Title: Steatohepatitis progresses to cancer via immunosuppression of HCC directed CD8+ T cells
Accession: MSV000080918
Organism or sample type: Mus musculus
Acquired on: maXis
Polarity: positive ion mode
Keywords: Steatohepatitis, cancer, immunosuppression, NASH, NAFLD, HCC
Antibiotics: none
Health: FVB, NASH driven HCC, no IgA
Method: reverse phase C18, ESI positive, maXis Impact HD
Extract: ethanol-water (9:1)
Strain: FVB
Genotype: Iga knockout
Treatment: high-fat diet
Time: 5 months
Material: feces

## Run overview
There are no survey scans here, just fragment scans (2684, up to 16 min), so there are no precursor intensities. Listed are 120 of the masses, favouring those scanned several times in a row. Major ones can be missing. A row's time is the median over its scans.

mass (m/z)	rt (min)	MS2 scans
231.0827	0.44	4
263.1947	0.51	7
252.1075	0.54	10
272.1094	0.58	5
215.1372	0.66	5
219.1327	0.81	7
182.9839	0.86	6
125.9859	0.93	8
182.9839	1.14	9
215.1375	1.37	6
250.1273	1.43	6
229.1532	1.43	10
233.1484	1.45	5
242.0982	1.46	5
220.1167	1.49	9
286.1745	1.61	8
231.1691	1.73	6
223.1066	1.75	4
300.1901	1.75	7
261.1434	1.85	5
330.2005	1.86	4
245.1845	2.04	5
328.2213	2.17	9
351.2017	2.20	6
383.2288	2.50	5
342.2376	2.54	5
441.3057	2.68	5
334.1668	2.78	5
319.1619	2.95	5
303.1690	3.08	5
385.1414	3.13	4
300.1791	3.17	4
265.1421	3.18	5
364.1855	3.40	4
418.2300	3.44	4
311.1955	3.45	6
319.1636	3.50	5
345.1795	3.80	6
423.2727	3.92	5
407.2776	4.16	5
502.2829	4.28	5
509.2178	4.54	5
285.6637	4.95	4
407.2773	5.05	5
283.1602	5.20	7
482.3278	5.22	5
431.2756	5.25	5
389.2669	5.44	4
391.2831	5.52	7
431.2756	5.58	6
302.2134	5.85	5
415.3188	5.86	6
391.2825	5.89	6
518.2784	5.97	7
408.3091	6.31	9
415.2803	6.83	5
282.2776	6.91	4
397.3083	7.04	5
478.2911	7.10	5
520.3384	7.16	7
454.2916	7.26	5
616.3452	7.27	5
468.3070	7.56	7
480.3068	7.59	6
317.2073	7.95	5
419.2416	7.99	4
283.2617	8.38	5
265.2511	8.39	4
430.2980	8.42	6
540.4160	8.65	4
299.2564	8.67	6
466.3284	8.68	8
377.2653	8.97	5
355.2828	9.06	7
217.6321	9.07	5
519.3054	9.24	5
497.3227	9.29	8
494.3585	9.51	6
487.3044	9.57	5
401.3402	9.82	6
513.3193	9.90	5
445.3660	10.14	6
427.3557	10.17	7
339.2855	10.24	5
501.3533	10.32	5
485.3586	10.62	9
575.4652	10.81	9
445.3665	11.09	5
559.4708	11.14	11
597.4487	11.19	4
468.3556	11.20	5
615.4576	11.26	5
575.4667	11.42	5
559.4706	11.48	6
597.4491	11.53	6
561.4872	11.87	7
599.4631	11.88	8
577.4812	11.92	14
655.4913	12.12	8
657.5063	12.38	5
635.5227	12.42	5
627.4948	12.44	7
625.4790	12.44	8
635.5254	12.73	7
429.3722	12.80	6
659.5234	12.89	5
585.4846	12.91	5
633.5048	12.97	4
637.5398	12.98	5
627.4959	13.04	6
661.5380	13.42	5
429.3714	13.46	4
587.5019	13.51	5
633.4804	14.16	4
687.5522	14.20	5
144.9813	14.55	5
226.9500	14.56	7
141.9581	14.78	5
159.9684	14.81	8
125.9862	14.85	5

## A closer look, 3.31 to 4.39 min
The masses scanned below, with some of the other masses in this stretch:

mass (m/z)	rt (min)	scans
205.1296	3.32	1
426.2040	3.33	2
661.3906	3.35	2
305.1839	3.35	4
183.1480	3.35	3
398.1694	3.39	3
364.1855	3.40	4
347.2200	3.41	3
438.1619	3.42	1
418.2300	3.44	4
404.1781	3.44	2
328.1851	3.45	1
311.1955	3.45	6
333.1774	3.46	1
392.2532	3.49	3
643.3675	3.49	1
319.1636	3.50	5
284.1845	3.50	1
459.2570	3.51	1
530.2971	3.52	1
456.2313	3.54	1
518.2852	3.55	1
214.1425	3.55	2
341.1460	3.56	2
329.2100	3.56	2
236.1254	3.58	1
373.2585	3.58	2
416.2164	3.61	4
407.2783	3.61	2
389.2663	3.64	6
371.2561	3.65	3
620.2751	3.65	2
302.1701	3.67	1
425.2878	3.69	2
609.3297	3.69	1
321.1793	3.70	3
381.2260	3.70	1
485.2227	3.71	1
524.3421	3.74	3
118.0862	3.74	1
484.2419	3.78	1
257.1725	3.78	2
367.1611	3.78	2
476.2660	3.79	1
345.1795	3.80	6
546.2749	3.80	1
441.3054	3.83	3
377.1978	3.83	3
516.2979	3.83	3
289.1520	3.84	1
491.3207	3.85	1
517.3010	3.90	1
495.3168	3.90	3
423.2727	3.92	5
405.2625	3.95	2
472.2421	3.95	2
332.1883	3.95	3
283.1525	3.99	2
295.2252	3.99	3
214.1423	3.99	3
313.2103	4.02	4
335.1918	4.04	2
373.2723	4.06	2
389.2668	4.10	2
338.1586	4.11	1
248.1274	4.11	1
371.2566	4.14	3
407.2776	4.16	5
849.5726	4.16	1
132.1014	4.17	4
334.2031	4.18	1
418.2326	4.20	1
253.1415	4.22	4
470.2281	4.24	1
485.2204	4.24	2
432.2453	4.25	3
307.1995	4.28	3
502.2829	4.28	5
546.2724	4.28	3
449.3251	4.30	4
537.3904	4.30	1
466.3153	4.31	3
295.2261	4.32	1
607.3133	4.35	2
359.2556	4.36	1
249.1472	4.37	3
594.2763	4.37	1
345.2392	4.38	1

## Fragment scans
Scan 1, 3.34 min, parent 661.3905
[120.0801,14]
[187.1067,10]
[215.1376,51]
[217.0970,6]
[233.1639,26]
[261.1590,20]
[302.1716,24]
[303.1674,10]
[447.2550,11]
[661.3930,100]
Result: C33H53N6O8+; most likely C33H52N6O8 as [M+H]+. No structure assigned. Likely class: Polypeptides.
Peak formulas, by exact mass: m/z 120.0801 C8H10N+; m/z 187.1067 C8H15N2O3+; m/z 215.1376 C10H19N2O3+; m/z 217.0970 C12H13N2O2+; m/z 233.1639 C14H21N2O+; m/z 261.1590 C15H21N2O2+; m/z 447.2550 C18H35N6O7+; m/z 661.3930 C33H53N6O8+ (precursor)
Candidates for C33H52N6O8 [M+H]+, with the chance of each: CC(C)CC(NC(=O)C(N)Cc1ccccc1)C(=O)NC(C(=O)NC(CO)C(=O)N1CCCC1C(=O)NC(C(=O)O)C(C)C)C(C)C (in silico), p=0.09; CCC(C)C(NC(=O)C(N)Cc1ccccc1)C(=O)NC(C(=O)NC(CO)C(=O)N1CCCC1C(=O)NC(C(=O)O)C(C)C)C(C)C (in silico), p=0.05; other, p=0.86

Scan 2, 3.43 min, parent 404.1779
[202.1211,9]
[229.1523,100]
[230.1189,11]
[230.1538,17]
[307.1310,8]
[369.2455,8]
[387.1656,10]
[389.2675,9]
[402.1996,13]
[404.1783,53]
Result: Ion C21H24F2N3O3+; neutral C21H23F2N3O3, RDBE 11; structure open.
Peak formulas, by exact mass: m/z 202.1211 C13H16NO+; m/z 229.1523 C11H21N2O3+; m/z 230.1189 C11H17FNO3+; m/z 307.1310 C20H19O3+; m/z 404.1783 C21H24F2N3O3+ (precursor)

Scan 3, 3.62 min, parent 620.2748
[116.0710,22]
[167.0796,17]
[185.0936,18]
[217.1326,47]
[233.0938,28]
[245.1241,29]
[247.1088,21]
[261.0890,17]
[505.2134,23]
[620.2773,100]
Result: By mass alone: 116.0710 C5H10NO2+. Formula: undetermined. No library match.

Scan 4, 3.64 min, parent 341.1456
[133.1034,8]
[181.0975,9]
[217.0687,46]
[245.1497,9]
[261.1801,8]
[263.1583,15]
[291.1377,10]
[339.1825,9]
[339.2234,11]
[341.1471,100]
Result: Ion formula probably C17H22N2NaO4+. This ion alone may not settle the call.

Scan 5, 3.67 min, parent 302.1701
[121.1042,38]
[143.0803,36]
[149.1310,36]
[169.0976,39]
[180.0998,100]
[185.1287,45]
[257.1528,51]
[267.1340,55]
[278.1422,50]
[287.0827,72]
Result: Ion formula probably C16H25NNaO3+. This ion alone may not settle the call.

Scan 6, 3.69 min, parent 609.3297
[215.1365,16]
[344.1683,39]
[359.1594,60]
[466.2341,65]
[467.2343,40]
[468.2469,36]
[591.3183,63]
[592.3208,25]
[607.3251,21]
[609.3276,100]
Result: Losses from the precursor: H2O to 591.3183. Formula: undetermined. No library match.

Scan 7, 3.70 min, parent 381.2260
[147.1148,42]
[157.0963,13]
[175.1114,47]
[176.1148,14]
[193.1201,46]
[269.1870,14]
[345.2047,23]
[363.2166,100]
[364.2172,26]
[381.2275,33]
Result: Ion formula probably C21H33O6+. This scan alone may not settle the call.

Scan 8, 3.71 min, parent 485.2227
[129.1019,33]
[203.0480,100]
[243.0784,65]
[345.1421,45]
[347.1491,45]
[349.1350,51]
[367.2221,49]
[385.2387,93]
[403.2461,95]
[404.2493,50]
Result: By mass alone: 129.1019 C6H13N2O+. Formula: undetermined. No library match.

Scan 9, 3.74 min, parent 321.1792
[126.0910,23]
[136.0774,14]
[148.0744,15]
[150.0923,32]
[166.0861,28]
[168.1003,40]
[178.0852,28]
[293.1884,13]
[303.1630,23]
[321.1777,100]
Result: C17H25N2O4+; most likely C17H24N2O4 as [M+H]+. No structure assigned.

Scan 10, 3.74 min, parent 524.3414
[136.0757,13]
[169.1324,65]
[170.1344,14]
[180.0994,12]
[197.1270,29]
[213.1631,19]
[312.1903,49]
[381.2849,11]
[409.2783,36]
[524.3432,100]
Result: Ion formula probably C26H46N5O6+.
Peak formulas, by exact mass: m/z 136.0757 C8H10NO+; m/z 169.1324 C9H17N2O+; m/z 197.1270 C10H17N2O2+; m/z 213.1631 C16H21+; m/z 312.1903 C15H26N3O4+; m/z 381.2849 C20H37N4O3+; m/z 409.2783 C21H37N4O4+; m/z 524.3432 C26H46N5O6+ (precursor)
Candidates for C26H45N5O6 [M+H]+, with the chance of each: CC(C)CC(NC(=O)C(N)C(C)C)C(=O)N1CCCC1C(=O)NC(C(=O)N1CCCC1C(=O)O)C(C)C, p=0.21; CCC(C)C(N)C(=O)NC(C(=O)N1CCCC1C(=O)NC(C(=O)N1CCCC1C(=O)O)C(C)C)C(C)C (in silico), p=0.04; CC(C)CC(NC(=O)C(NC(=O)C1CCCN1C(=O)C(N)C(C)C)C(C)C)C(=O)N1CCCC1C(=O)O, p=0.03; other, p=0.72

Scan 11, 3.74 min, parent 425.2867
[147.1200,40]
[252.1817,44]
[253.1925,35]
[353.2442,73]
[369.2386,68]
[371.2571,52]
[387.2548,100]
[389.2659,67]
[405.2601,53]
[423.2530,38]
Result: Ion formula probably C24H41O6+. Some main peaks are unassigned, so the spectrum may be mixed.

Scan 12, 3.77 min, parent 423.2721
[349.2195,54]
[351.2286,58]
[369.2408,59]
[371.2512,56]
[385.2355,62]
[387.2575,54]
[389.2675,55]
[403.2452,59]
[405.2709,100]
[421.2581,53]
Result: Ion formula probably C24H39O6+.

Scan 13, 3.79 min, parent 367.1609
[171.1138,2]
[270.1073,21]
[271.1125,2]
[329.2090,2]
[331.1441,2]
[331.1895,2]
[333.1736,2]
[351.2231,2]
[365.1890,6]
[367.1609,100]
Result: C19H24N2NaO4+; most likely C19H24N2O4 as [M+Na]+. No structure assigned. This scan alone may not settle the call.
Peak formulas, by exact mass: m/z 270.1073 C14H17NNaO3+; m/z 367.1609 C19H24N2NaO4+ (precursor)

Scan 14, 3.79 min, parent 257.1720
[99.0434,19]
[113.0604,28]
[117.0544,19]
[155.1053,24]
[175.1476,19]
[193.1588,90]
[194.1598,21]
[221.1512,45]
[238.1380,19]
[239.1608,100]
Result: Ion formula probably C14H25O4+. This scan alone may not settle the call.

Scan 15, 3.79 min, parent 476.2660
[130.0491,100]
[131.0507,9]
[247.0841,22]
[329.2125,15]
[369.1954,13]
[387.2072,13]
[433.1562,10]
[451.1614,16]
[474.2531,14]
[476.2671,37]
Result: Ion formula probably C23H42NO7S+.
Peak formulas, by exact mass: m/z 130.0491 C5H8NO3+; m/z 247.0841 C13H13NO4+•; m/z 329.2125 C18H33O3S+; m/z 369.1954 C19H31NO4S+•; m/z 387.2072 C19H33NO5S+•; m/z 476.2671 C23H42NO7S+ (precursor)
Candidates for C23H41NO7S [M+H]+, with the chance of each: CCCCCCCCCCCC(CC(=O)OCCSCCC(=O)NCC(=O)O)OC(C)=O, p=0.06; CCCCCCCOC(=O)CC(SCC(NC(C)=O)C(=O)O)C(=O)OCCCCCCC (in silico), p=0.05; other, p=0.89

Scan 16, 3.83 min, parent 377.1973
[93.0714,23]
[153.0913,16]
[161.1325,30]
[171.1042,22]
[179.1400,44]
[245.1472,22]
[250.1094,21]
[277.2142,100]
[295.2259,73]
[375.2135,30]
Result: By mass alone: 161.1325 C12H17+, 153.0913 C9H13O2+. Formula: undetermined. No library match.

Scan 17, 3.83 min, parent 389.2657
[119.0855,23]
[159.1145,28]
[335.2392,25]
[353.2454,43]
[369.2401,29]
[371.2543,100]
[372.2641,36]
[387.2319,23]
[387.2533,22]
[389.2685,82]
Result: Ion formula probably C24H37O4+.

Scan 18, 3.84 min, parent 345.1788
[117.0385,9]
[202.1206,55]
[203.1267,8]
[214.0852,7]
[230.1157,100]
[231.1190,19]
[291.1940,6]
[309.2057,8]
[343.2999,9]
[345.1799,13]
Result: Elutes with scan 13, and the two masses fit one molecule, C19H24N2O4, as [M+Na]+ there and [M+H]+ here. The ion is then C19H25N2O4+.
Peak formulas, by exact mass: m/z 202.1206 C13H16NO+; m/z 214.0852 C13H12NO2+; m/z 230.1157 C14H16NO2+; m/z 345.1799 C19H25N2O4+ (precursor)

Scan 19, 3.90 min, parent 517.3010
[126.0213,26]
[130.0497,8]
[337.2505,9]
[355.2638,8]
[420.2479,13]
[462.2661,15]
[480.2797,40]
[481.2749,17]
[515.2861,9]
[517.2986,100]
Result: The ion is C26H46NO7S+. Likely class: Steroids and steroid derivatives. What was isolated is the M+1 isotope of that ion.

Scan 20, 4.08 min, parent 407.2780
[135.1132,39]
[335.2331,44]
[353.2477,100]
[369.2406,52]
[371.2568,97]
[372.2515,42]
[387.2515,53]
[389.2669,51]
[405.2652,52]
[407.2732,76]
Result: Losses from the precursor: H2O to 389.2669, 2 H2O to 371.2568, 3 H2O to 353.2477. Formula: undetermined. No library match.

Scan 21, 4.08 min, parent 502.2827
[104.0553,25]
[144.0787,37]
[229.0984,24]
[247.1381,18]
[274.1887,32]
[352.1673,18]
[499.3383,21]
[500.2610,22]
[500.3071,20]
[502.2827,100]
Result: Ion formula probably C26H40N5O3S+. This scan alone may not settle the call.

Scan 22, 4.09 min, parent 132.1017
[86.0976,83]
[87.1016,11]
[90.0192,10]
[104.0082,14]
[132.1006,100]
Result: The ion is C6H14NO2+.

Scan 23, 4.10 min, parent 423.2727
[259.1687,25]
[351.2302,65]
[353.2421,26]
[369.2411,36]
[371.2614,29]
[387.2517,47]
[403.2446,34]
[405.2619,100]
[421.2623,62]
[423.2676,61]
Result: Losses from the precursor: H2O to 405.2619, 2 H2O to 387.2517, 3 H2O to 369.2411. Formula: undetermined. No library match.

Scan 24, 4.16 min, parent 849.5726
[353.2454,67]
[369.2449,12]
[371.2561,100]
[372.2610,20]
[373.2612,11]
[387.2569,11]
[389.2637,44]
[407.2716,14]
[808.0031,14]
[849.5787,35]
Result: The ion is C48H81O12+. Likely class: Steroids and steroid derivatives.
Peak formulas, by exact mass: m/z 353.2454 C24H33O2+; m/z 369.2449 C17H37O8+; m/z 371.2561 C24H35O3+; m/z 407.2716 C31H35+; m/z 849.5787 C48H81O12+ (precursor)

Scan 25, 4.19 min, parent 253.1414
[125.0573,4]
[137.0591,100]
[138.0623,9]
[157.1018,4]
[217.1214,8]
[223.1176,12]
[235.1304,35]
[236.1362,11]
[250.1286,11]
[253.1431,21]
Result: Ion formula probably C14H21O4+. This scan alone may not settle the call.
Peak formulas, by exact mass: m/z 137.0591 C8H9O2+; m/z 217.1214 C14H17O2+; m/z 235.1304 C14H19O3+; m/z 253.1431 C14H21O4+ (precursor)

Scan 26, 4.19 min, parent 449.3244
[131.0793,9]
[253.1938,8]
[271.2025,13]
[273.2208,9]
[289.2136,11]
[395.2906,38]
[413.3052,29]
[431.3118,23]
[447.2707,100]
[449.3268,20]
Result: Ion formula probably C27H45O5+.

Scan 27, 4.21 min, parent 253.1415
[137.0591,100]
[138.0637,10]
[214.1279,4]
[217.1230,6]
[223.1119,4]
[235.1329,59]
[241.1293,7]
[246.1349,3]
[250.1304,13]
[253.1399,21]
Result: Ion formula probably C14H21O4+. This scan alone may not settle the call.
Peak formulas, by exact mass: m/z 137.0591 C8H9O2+; m/z 235.1329 C14H19O3+; m/z 253.1399 C14H21O4+ (precursor)

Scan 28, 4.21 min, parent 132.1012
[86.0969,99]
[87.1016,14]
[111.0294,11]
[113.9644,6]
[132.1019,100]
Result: Tentatively Leucine, CC(C)CC(N)C(=O)O or a related isomer (C6H13NO2, [M+H]+). Likely class: Carboxylic acids and derivatives.
Peak formulas, by exact mass: m/z 86.0969 C5H12N+; m/z 132.1019 C6H14NO2+ (precursor)

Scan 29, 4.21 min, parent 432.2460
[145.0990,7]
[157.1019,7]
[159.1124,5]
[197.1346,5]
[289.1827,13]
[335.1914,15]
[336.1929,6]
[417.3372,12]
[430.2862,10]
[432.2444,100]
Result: Ion formula probably C21H35N3NaO5+. This scan alone may not settle the call.

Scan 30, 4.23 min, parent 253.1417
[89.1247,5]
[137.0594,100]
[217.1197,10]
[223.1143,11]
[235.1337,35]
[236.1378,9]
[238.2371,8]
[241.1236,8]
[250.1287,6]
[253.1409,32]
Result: Ion formula probably C14H21O4+.
Peak formulas, by exact mass: m/z 137.0594 C8H9O2+; m/z 253.1409 C14H21O4+ (precursor)

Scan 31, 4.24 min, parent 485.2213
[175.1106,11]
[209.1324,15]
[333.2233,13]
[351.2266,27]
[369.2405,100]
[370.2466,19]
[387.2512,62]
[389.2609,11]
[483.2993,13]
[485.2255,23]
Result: Ion formula probably C24H37O8S+. This scan alone may not settle the call.

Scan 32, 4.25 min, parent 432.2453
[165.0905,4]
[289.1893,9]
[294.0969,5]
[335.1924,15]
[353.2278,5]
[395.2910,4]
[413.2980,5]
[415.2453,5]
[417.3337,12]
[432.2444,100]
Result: Ion formula probably C21H35N3NaO5+. This scan alone may not settle the call.

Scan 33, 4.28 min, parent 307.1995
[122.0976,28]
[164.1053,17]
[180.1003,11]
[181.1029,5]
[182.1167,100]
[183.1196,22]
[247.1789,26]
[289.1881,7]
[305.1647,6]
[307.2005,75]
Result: C17H27N2O3+; most likely C17H26N2O3 as [M+H]+. No structure assigned.
Peak formulas, by exact mass: m/z 164.1053 C10H14NO+; m/z 180.1003 C10H14NO2+; m/z 182.1167 C10H16NO2+; m/z 247.1789 C15H23N2O+; m/z 289.1881 C17H25N2O2+; m/z 307.2005 C17H27N2O3+ (precursor)

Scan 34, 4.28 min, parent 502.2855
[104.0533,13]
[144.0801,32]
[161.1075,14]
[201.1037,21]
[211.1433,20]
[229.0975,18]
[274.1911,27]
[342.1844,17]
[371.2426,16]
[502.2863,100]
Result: By mass alone: 144.0801 C10H10N+. Formula: undetermined. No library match.

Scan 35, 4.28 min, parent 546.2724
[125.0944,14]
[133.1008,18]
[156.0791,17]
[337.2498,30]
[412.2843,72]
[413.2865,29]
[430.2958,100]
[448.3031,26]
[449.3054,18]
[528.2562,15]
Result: Ion formula probably C26H44NO9S+. Likely class: Steroids and steroid derivatives.
Peak formulas, by exact mass: m/z 133.1008 C10H13+; m/z 156.0791 C11H10N+; m/z 337.2498 C24H33O+; m/z 412.2843 C23H42NO3S+; m/z 430.2958 C23H44NO4S+; m/z 448.3031 C26H42NO5+
Candidates for C26H43NO9S [M+H]+, with the chance of each: CC(CCC(=O)NCC(=O)O)C1CCC2C3C(OS(=O)(=O)O)CC4CC(O)CCC4(C)C3CC(O)C12C, p=0.07; CC(CCC(=O)NCC(=O)O)C1CCC2C3C(O)CC4CC(OS(=O)(=O)O)CCC4(C)C3CC(O)C12C, p=0.03; other, p=0.90

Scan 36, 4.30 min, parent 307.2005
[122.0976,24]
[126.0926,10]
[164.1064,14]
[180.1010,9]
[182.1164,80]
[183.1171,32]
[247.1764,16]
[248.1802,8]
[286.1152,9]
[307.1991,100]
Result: Ion formula probably C17H27N2O3+.
Peak formulas, by exact mass: m/z 164.1064 C10H14NO+; m/z 180.1010 C10H14NO2+; m/z 182.1164 C10H16NO2+; m/z 307.1991 C17H27N2O3+ (precursor)

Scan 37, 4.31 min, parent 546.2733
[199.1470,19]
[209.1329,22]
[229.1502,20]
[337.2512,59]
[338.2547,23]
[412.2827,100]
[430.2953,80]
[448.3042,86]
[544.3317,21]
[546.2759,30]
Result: C26H44NO9S+; most likely C26H43NO9S as [M+H]+. No structure assigned. This scan alone may not settle the call.
Peak formulas, by exact mass: m/z 199.1470 C15H19+; m/z 209.1329 C16H17+; m/z 337.2512 C24H33O+; m/z 412.2827 C23H40O6+•; m/z 430.2953 C23H44NO4S+; m/z 448.3042 C26H42NO5+; m/z 546.2759 C26H44NO9S+ (precursor)
Candidates for C26H43NO9S [M+H]+, with the chance of each: CC(CCC(=O)NCC(=O)O)C1CCC2C3C(OS(=O)(=O)O)CC4CC(O)CCC4(C)C3CC(O)C12C, p=0.15; CC(CCC(=O)NCC(=O)O)C1CCC2C3C(O)CC4CC(OS(=O)(=O)O)CCC4(C)C3CC(O)C12C, p=0.06; Cholane glycine derivative, CC(CCC(=O)NCC(=O)O)C1CCC2C3C(O)CC4CC(O)CCC4(C)C3CC(OS(=O)(=O)O)C12C, p=0.03; other, p=0.76

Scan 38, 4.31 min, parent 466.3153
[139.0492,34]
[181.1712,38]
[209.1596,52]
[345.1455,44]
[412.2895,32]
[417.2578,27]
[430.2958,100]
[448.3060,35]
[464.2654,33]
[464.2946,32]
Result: Ion formula probably C26H44NO6+.

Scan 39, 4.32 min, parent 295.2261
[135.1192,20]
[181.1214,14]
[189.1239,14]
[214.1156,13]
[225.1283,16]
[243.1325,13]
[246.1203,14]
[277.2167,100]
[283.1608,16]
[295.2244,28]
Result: The ion is C18H31O3+. This scan alone may not settle the call. Some main peaks are unassigned, so the spectrum may be mixed.

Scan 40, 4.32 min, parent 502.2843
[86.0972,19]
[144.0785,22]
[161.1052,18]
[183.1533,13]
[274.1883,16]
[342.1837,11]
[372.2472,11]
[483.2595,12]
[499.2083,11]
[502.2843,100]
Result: Ion formula probably C26H40N5O3S+. This scan alone may not settle the call.

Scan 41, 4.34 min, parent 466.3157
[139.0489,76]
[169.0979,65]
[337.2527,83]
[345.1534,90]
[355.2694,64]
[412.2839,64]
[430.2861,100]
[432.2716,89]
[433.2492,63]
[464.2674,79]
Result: The ion is C26H44NO6+. This scan alone may not settle the call.

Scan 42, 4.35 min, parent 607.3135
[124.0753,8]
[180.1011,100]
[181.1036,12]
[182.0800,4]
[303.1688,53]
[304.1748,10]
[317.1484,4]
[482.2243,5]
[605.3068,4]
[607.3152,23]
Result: C33H43N4O7+; most likely C33H42N4O7 as [M+H]+. No structure assigned. Likely class: Tetrapyrroles and derivatives.
Peak formulas, by exact mass: m/z 124.0753 C7H10NO+; m/z 180.1011 C10H14NO2+; m/z 303.1688 C17H23N2O3+; m/z 317.1484 C17H21N2O4+; m/z 482.2243 C26H32N3O6+; m/z 607.3152 C33H43N4O7+ (precursor)

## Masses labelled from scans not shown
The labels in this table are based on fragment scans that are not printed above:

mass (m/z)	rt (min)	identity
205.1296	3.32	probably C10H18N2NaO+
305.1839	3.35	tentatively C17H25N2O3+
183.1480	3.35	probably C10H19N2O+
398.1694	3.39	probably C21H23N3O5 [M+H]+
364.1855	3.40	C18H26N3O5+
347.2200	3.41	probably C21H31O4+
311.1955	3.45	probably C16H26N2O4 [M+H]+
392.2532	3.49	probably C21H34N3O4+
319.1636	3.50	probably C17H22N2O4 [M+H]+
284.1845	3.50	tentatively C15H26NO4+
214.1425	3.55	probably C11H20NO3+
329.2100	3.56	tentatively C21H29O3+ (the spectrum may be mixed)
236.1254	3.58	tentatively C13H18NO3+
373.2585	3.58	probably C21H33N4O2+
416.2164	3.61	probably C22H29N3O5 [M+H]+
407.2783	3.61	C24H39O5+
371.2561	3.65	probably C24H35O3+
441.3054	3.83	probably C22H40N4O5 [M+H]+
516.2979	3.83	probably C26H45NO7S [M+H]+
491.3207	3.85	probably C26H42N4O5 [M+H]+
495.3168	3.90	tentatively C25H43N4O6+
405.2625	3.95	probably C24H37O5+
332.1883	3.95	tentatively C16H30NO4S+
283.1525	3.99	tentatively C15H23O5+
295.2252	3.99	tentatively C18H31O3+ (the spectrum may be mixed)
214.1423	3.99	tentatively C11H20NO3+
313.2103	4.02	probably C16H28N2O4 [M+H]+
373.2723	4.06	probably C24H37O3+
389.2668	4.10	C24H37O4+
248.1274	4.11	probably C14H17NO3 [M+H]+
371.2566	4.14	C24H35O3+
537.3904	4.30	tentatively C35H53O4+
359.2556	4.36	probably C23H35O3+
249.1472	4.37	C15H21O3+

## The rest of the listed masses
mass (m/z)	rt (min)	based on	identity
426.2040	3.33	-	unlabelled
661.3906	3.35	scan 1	probably C33H52N6O8 [M+H]+
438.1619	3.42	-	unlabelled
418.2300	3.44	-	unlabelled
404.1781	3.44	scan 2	C21H24F2N3O3+
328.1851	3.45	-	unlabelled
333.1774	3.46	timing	probably [M+Na]+ of the molecule that gives 311.1955 (C16H26N2O4)
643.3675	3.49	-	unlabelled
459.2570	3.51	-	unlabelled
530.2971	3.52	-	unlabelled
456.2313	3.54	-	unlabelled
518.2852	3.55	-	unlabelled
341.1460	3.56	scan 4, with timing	probably [M+Na]+ of the molecule that gives 319.1636 (C17H22N2O4)
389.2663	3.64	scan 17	tentatively C24H37O4+
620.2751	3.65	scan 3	unlabelled
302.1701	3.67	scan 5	tentatively C16H25NNaO3+
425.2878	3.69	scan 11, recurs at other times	tentatively C24H41O6+ (the spectrum may be mixed) (perhaps background, or a peak's tail)
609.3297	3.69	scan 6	unlabelled
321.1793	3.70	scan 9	probably C17H24N2O4 [M+H]+
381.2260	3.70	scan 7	tentatively C21H33O6+
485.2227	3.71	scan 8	unlabelled
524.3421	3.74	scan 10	tentatively C26H46N5O6+
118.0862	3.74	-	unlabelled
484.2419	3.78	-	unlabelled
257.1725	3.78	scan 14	tentatively C14H25O4+
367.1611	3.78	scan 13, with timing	probably [M+Na]+ of the molecule that gives 345.1795 (C19H24N2O4)
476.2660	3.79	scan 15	tentatively C23H42NO7S+
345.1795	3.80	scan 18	probably C19H24N2O4 [M+H]+
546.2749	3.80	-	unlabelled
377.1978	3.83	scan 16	unlabelled
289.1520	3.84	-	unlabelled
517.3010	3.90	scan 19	perhaps an isotope peak of C26H46NO7S+
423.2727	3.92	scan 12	tentatively C24H39O6+
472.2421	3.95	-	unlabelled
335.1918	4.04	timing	probably [M+Na]+ of the molecule that gives 313.2103 (C16H28N2O4)
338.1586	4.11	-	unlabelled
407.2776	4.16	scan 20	unlabelled
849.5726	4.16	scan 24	C48H81O12+
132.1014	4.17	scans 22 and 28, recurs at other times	tentatively Leucine or an isomer, C6H13NO2 [M+H]+ (perhaps background, or a peak's tail)
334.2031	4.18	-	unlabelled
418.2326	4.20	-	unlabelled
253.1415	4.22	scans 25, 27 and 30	tentatively C14H21O4+
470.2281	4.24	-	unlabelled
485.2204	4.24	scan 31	tentatively C24H37O8S+
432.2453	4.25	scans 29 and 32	tentatively C21H35N3NaO5+
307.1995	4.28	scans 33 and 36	probably C17H26N2O3 [M+H]+
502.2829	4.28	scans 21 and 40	tentatively C26H40N5O3S+
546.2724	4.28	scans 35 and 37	probably C26H43NO9S [M+H]+
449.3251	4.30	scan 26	tentatively C27H45O5+
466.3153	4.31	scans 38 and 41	tentatively C26H44NO6+
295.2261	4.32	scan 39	probably C18H31O3+ (the spectrum may be mixed)
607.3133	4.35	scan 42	probably C33H42N4O7 [M+H]+
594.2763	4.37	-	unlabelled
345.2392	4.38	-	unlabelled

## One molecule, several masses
- At 3.45 min, 2 masses probably come from one molecule, C16H26N2O4: 311.1955 [M+H]+ and 333.1774 [M+Na]+.
- At 3.50 min, 2 masses probably come from one molecule, C17H22N2O4: 319.1636 [M+H]+ and 341.1460 [M+Na]+.
- At 3.80 min, 2 masses probably come from one molecule, C19H24N2O4: 345.1795 [M+H]+ and 367.1611 [M+Na]+.
- At 4.02 min, 2 masses probably come from one molecule, C16H28N2O4: 313.2103 [M+H]+ and 335.1918 [M+Na]+.